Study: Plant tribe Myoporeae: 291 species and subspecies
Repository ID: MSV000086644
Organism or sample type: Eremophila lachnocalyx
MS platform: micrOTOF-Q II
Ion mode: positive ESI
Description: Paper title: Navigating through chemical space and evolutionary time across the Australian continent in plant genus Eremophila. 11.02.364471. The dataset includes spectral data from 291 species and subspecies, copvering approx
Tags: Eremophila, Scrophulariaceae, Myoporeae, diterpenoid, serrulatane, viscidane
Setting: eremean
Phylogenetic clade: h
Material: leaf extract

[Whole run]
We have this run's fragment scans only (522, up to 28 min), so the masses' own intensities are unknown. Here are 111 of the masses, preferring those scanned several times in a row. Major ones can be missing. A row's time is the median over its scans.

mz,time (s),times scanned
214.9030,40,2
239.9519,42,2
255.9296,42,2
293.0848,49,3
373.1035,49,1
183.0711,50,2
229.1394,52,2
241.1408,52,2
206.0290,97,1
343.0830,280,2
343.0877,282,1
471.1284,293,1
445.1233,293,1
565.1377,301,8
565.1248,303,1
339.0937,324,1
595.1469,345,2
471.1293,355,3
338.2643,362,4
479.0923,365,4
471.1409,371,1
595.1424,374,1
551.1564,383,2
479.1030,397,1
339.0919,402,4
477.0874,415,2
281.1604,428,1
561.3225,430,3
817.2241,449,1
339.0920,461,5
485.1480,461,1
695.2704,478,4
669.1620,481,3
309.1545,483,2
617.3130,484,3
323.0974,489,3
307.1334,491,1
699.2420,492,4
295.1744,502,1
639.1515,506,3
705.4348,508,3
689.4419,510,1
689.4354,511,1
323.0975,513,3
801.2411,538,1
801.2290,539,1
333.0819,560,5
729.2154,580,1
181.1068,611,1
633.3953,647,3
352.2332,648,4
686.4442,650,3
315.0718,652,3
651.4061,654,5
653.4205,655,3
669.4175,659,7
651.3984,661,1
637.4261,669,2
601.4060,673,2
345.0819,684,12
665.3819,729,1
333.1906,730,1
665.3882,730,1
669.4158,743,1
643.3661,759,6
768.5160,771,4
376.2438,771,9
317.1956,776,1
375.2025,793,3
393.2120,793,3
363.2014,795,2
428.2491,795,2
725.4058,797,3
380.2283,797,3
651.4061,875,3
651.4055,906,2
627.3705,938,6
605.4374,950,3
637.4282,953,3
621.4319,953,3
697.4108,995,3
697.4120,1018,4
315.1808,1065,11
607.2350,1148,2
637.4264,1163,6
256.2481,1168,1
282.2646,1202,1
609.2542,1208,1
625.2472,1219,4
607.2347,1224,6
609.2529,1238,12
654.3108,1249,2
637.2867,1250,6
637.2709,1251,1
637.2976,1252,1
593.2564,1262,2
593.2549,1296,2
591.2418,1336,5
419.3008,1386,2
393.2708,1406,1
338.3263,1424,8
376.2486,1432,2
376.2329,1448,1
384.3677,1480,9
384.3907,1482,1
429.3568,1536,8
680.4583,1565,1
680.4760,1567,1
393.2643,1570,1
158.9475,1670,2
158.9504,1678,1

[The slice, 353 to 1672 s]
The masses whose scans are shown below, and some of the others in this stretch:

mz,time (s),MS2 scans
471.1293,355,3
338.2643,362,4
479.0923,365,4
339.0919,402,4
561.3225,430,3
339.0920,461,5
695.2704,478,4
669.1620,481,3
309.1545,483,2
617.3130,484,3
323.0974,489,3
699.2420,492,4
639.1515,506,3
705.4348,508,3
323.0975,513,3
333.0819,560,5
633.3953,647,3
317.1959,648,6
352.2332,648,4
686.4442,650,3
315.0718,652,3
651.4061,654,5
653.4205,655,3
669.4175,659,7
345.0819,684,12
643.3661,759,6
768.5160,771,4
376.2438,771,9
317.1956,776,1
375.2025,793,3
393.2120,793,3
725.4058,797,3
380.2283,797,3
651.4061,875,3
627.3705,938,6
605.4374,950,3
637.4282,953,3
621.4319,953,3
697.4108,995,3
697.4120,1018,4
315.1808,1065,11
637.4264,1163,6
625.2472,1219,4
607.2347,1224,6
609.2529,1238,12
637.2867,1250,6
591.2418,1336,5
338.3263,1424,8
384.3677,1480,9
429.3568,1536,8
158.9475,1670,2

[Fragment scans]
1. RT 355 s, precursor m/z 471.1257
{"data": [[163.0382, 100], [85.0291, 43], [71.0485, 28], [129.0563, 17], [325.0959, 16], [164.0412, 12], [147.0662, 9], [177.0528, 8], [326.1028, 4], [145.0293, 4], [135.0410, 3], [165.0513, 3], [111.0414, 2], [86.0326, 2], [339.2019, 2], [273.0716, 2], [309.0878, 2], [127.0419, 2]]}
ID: Reads as metal adduct ion.

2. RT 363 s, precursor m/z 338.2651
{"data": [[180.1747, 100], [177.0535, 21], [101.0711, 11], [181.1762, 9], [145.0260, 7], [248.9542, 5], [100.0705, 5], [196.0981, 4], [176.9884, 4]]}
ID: Best ion formula, uncertain: C20H36NO3+. A better scan would help confirm this.
Assigned peaks:
- m/z 196.0981 C10H14NO3+
- m/z 180.1747 C12H22N+

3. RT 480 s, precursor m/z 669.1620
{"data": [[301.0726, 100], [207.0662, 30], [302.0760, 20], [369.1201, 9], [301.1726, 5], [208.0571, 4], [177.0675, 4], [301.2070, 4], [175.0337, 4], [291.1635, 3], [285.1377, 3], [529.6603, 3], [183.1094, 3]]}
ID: Best ion formula, uncertain: C29H33O18+.
Assigned peaks:
- m/z 369.1201 C17H21O9+
- m/z 301.0726 C16H13O6+
- m/z 207.0662 C11H11O4+

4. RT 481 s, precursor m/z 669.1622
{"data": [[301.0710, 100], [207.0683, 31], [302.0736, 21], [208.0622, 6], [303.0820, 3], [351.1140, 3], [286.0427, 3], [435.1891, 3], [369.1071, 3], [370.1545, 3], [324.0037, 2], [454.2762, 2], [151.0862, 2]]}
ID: Best ion formula, uncertain: C29H33O18+.
Assigned peaks:
- m/z 301.0710 C16H13O6+

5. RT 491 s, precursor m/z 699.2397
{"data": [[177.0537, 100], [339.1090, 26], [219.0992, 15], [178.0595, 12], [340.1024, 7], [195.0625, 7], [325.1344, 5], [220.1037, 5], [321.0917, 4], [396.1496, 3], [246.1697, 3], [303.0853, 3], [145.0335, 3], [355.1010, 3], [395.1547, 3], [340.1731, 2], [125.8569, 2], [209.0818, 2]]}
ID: Best ion formula, uncertain: C32H43O17+. A better scan would help confirm this.
Assigned peaks:
- m/z 339.1090 C16H19O8+
- m/z 219.0992 C13H15O3+
- m/z 177.0537 C10H9O3+

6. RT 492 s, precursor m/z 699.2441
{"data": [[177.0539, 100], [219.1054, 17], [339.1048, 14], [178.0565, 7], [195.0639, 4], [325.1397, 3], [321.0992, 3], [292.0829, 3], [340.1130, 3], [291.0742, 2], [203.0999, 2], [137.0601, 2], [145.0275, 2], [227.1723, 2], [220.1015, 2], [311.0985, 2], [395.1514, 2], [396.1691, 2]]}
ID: Best ion formula, uncertain: C32H43O17+.
Assigned peaks:
- m/z 195.0639 C10H11O4+
- m/z 177.0539 C10H9O3+

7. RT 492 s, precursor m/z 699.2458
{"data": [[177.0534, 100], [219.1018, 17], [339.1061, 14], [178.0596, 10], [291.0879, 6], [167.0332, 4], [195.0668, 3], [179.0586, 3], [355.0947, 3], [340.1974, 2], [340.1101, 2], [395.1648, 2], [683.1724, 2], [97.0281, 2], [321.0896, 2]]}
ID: Best ion formula, uncertain: C32H43O17+. A better scan would help confirm this.
Assigned peaks:
- m/z 339.1061 C16H19O8+
- m/z 291.0879 C15H15O6+
- m/z 219.1018 C13H15O3+
- m/z 177.0534 C10H9O3+
- m/z 167.0332 C8H7O4+

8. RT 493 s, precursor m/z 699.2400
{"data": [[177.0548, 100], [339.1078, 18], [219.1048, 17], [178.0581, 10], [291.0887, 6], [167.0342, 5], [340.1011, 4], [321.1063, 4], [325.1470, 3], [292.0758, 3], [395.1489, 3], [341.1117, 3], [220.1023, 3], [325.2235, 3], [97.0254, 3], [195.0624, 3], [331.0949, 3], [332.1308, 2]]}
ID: Best ion formula, uncertain: C32H43O17+. A better scan would help confirm this.
Assigned peaks:
- m/z 339.1078 C16H19O8+
- m/z 177.0548 C10H9O3+
- m/z 167.0342 C8H7O4+

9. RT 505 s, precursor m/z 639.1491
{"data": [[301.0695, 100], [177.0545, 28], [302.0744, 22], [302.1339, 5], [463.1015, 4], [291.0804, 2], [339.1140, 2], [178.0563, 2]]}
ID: Ion C28H31O17+, likely [M+H]+ of C28H30O17; structure open. A better scan would help confirm this.
Assigned peaks:
- m/z 463.1015 C25H19O9+
- m/z 301.0695 C16H13O6+
- m/z 177.0545 C10H9O3+
Chance of each structure for C28H30O17 [M+H]+:
- COc1cc(-c2cc(=O)c3c(O)cc(OC4OC(CO)C(O)C(O)C4OC4OC(C(=O)O)C(O)C(O)C4O)cc3o2)ccc1O: 0.13
- not listed: 0.87

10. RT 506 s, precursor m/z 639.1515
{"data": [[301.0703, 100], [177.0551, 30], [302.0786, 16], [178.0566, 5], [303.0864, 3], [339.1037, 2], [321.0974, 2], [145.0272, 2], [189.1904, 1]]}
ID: Tentatively COc1cc(-c2cc(=O)c3c(O)cc(OC4OC(CO)C(O)C(O)C4OC4OC(C(=O)O)C(O)C(O)C4O)cc3o2)ccc1O or a related isomer (C28H30O17, [M+H]+). Likely class: Flavonoids.
Assigned peaks:
- m/z 301.0703 C16H13O6+
- m/z 177.0551 C10H9O3+
Chance of each structure for C28H30O17 [M+H]+:
- COc1cc(-c2cc(=O)c3c(O)cc(OC4OC(CO)C(O)C(O)C4OC4OC(C(=O)O)C(O)C(O)C4O)cc3o2)ccc1O: 0.18
- not listed: 0.82

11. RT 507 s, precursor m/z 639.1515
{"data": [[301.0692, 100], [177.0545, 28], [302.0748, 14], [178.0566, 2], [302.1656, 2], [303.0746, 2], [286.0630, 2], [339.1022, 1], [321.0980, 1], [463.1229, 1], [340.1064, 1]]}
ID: Tentatively COc1cc(-c2cc(=O)c3c(O)cc(OC4OC(CO)C(O)C(O)C4OC4OC(C(=O)O)C(O)C(O)C4O)cc3o2)ccc1O or a related isomer (C28H30O17, [M+H]+). Likely class: Flavonoids.
Assigned peaks:
- m/z 301.0692 C16H13O6+
- m/z 177.0545 C10H9O3+
Chance of each structure for C28H30O17 [M+H]+:
- COc1cc(-c2cc(=O)c3c(O)cc(OC4OC(CO)C(O)C(O)C4OC4OC(C(=O)O)C(O)C(O)C4O)cc3o2)ccc1O: 0.18
- not listed: 0.82

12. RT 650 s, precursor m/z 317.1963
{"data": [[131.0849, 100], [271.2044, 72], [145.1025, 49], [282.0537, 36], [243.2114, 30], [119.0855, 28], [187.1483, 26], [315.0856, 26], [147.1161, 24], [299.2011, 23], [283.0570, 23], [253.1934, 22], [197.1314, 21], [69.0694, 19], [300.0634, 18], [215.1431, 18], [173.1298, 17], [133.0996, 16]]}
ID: Best ion formula, uncertain: C16H29O6+. Another ion of the same compound would help confirm this.
Assigned peaks:
- m/z 215.1431 C15H19O+
- m/z 197.1314 C15H17+
- m/z 187.1483 C14H19+
- m/z 147.1161 C11H15+
- m/z 145.1025 C11H13+
- m/z 133.0996 C10H13+
- m/z 131.0849 C10H11+
- m/z 119.0855 C9H11+
- m/z 69.0694 C5H9+

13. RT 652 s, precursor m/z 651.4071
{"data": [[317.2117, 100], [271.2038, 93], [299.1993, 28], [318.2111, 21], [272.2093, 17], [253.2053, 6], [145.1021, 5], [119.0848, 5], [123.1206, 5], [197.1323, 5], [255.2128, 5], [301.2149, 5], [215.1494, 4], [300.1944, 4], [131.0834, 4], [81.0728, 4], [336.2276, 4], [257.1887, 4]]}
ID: Best ion formula, uncertain: C36H59O10+. This spectrum alone may not be enough to confirm it.
Assigned peaks:
- m/z 317.2117 C20H29O3+
- m/z 301.2149 C20H29O2+
- m/z 299.1993 C20H27O2+
- m/z 271.2038 C19H27O+
- m/z 255.2128 C19H27+
- m/z 197.1323 C15H17+
- m/z 145.1021 C11H13+
- m/z 119.0848 C9H11+

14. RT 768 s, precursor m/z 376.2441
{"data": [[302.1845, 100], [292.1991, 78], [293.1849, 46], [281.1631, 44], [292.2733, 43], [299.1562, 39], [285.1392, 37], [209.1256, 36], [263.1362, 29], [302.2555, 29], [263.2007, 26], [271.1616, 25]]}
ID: Best ion formula, uncertain: C22H34NO4+. A better scan would help confirm this.

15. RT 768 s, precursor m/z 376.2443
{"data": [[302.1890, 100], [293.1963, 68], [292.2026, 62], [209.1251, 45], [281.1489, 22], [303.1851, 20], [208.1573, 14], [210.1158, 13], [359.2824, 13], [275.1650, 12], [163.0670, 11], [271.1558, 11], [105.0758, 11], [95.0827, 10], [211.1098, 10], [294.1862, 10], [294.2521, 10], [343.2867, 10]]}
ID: Best ion formula, uncertain: C22H34NO4+. A better scan would help confirm this.

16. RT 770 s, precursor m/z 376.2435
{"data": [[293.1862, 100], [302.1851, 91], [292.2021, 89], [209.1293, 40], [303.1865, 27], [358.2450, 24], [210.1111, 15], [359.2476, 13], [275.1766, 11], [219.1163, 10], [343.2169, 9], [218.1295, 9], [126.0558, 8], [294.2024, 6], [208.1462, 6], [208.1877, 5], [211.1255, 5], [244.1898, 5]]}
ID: Best ion formula, uncertain: C22H34NO4+. A better scan would help confirm this.
Assigned peaks:
- m/z 293.1862 C21H25O+
- m/z 275.1766 C21H23+
- m/z 244.1898 C13H26NO3+
- m/z 210.1111 C11H16NO3+
- m/z 126.0558 C6H8NO2+

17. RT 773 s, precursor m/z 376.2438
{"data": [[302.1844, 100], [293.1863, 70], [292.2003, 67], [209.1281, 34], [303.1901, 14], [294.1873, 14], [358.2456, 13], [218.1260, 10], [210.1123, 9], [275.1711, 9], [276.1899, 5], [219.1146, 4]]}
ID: Best ion formula, uncertain: C22H34NO4+. A better scan would help confirm this.
Assigned peaks:
- m/z 293.1863 C21H25O+
- m/z 210.1123 C11H16NO3+

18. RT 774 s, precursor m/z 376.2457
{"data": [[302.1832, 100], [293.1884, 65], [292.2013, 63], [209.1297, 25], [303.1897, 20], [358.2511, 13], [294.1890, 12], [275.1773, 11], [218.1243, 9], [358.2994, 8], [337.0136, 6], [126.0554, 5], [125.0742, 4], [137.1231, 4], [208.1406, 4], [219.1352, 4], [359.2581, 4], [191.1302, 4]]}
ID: Best ion formula, uncertain: C22H34NO4+. A better scan would help confirm this.

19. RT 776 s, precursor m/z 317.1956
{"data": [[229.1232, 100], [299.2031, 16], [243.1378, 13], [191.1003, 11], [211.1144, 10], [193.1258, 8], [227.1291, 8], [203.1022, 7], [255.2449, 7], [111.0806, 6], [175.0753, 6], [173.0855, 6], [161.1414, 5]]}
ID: Ion C16H29O6+, likely [M+H]+ of C16H28O6; structure open. A better scan would help confirm this.
Assigned peaks:
- m/z 229.1232 C15H17O2+
- m/z 227.1291 C12H19O4+ (loss of C4H10O2)
- m/z 111.0806 C7H11O+

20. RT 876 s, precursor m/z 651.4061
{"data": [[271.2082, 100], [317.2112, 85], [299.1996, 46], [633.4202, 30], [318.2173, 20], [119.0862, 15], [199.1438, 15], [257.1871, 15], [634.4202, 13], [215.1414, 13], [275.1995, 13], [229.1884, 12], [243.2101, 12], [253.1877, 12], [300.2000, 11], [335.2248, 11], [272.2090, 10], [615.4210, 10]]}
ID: Best ion formula, uncertain: C36H59O10+. This spectrum alone may not be enough to confirm it.
Assigned peaks:
- m/z 335.2248 C20H31O4+
- m/z 317.2112 C20H29O3+
- m/z 299.1996 C20H27O2+
- m/z 275.1995 C18H27O2+
- m/z 271.2082 C19H27O+
- m/z 257.1871 C18H25O+
- m/z 243.2101 C18H27+
- m/z 215.1414 C15H19O+
- m/z 119.0862 C9H11+

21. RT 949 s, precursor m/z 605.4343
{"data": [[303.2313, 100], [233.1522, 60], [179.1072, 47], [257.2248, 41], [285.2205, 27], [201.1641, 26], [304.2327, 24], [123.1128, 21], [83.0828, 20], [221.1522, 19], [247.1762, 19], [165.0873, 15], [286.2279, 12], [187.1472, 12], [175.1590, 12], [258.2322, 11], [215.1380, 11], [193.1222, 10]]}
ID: Best ion formula, uncertain: C36H61O7+. A better scan would help confirm this.
Assigned peaks:
- m/z 303.2313 C20H31O2+
- m/z 285.2205 C20H29O+
- m/z 257.2248 C19H29+
- m/z 233.1522 C15H21O2+
- m/z 221.1522 C14H21O2+
- m/z 201.1641 C15H21+
- m/z 193.1222 C12H17O2+
- m/z 187.1472 C14H19+
- m/z 179.1072 C11H15O2+

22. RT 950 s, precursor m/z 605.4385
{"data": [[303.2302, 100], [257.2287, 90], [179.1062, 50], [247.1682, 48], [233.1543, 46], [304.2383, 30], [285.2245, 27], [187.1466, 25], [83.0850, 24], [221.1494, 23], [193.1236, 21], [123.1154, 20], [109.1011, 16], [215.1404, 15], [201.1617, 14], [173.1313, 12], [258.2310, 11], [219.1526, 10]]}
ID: Best ion formula, uncertain: C36H61O7+. A better scan would help confirm this.
Assigned peaks:
- m/z 303.2302 C20H31O2+
- m/z 257.2287 C19H29+
- m/z 247.1682 C16H23O2+
- m/z 233.1543 C15H21O2+
- m/z 215.1404 C15H19O+
- m/z 201.1617 C15H21+
- m/z 193.1236 C12H17O2+
- m/z 187.1466 C14H19+
- m/z 179.1062 C11H15O2+
- m/z 173.1313 C13H17+
- m/z 123.1154 C9H15+
- m/z 109.1011 C8H13+
- m/z 83.0850 C6H11+

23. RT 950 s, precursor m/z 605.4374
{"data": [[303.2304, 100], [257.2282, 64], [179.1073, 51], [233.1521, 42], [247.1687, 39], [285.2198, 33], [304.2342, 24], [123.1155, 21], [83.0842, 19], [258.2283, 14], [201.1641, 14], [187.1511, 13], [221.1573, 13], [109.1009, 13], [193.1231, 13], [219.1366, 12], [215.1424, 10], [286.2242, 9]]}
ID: Best ion formula, uncertain: C36H61O7+. A better scan would help confirm this.
Assigned peaks:
- m/z 303.2304 C20H31O2+
- m/z 285.2198 C20H29O+
- m/z 257.2282 C19H29+
- m/z 247.1687 C16H23O2+
- m/z 233.1521 C15H21O2+
- m/z 219.1366 C14H19O2+
- m/z 215.1424 C15H19O+
- m/z 201.1641 C15H21+
- m/z 193.1231 C12H17O2+
- m/z 179.1073 C11H15O2+
- m/z 123.1155 C9H15+
- m/z 109.1009 C8H13+
- m/z 83.0842 C6H11+

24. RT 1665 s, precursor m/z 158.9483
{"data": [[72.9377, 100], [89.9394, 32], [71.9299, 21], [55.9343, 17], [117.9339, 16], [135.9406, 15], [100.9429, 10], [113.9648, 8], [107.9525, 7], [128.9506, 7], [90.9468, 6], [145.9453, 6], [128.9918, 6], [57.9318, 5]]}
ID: Reads as inorganic or metal-containing ion.

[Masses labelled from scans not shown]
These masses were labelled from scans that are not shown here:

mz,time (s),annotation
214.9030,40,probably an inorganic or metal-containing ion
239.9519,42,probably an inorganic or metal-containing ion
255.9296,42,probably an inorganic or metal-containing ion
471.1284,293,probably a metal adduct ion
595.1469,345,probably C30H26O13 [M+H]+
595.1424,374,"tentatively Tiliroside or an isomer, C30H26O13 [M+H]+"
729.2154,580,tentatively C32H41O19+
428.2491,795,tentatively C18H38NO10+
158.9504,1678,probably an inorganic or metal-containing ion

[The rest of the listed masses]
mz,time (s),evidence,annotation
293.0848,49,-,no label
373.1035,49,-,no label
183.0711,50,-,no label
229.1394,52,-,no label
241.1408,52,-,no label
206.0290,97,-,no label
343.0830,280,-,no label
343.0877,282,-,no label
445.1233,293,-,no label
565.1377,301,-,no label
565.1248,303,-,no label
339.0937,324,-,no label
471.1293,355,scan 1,probably a metal adduct ion
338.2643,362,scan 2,tentatively C20H36NO3+
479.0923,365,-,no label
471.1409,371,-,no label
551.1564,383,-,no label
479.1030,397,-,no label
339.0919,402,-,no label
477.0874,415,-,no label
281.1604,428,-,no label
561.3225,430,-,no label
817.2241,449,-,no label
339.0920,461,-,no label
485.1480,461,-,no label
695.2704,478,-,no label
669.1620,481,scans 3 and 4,tentatively C29H33O18+
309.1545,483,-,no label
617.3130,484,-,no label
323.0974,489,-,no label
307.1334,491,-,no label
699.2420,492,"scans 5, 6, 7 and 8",tentatively C32H43O17+
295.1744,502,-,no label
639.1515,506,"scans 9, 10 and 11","tentatively COc1cc(-c2cc(=O)c3c(O)cc(OC4OC(CO)C(O)C(O)C4OC4OC(C(=O)O)C(O)C(O)C4O)cc3o2)ccc1O or an isomer, C28H30O17 [M+H]+"
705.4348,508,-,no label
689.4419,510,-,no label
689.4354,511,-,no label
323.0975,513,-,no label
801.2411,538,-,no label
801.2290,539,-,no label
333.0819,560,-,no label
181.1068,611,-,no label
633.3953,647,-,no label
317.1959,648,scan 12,tentatively C16H29O6+
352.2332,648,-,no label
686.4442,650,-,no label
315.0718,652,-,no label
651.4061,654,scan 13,tentatively C36H59O10+
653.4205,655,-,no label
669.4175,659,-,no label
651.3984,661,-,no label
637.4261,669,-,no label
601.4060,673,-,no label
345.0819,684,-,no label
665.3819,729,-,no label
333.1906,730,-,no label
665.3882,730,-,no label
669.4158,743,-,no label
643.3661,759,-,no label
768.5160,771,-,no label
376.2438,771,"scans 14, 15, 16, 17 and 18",tentatively C22H34NO4+
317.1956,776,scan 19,probably C16H28O6 [M+H]+
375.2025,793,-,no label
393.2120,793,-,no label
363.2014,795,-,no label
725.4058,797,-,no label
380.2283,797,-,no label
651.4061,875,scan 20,tentatively C36H59O10+
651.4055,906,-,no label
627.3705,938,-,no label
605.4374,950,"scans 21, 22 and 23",tentatively C36H61O7+
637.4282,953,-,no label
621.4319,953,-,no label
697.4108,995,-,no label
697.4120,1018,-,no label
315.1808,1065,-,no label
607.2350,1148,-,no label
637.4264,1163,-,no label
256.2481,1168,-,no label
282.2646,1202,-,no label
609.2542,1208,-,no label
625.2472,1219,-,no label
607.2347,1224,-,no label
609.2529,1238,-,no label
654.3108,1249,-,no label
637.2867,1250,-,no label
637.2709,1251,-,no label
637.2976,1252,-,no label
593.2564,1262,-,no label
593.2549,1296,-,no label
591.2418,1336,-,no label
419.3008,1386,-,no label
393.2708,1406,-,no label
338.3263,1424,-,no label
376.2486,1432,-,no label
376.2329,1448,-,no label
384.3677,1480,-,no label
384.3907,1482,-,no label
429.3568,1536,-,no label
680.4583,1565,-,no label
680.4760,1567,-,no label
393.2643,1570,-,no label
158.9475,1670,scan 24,probably an inorganic or metal-containing ion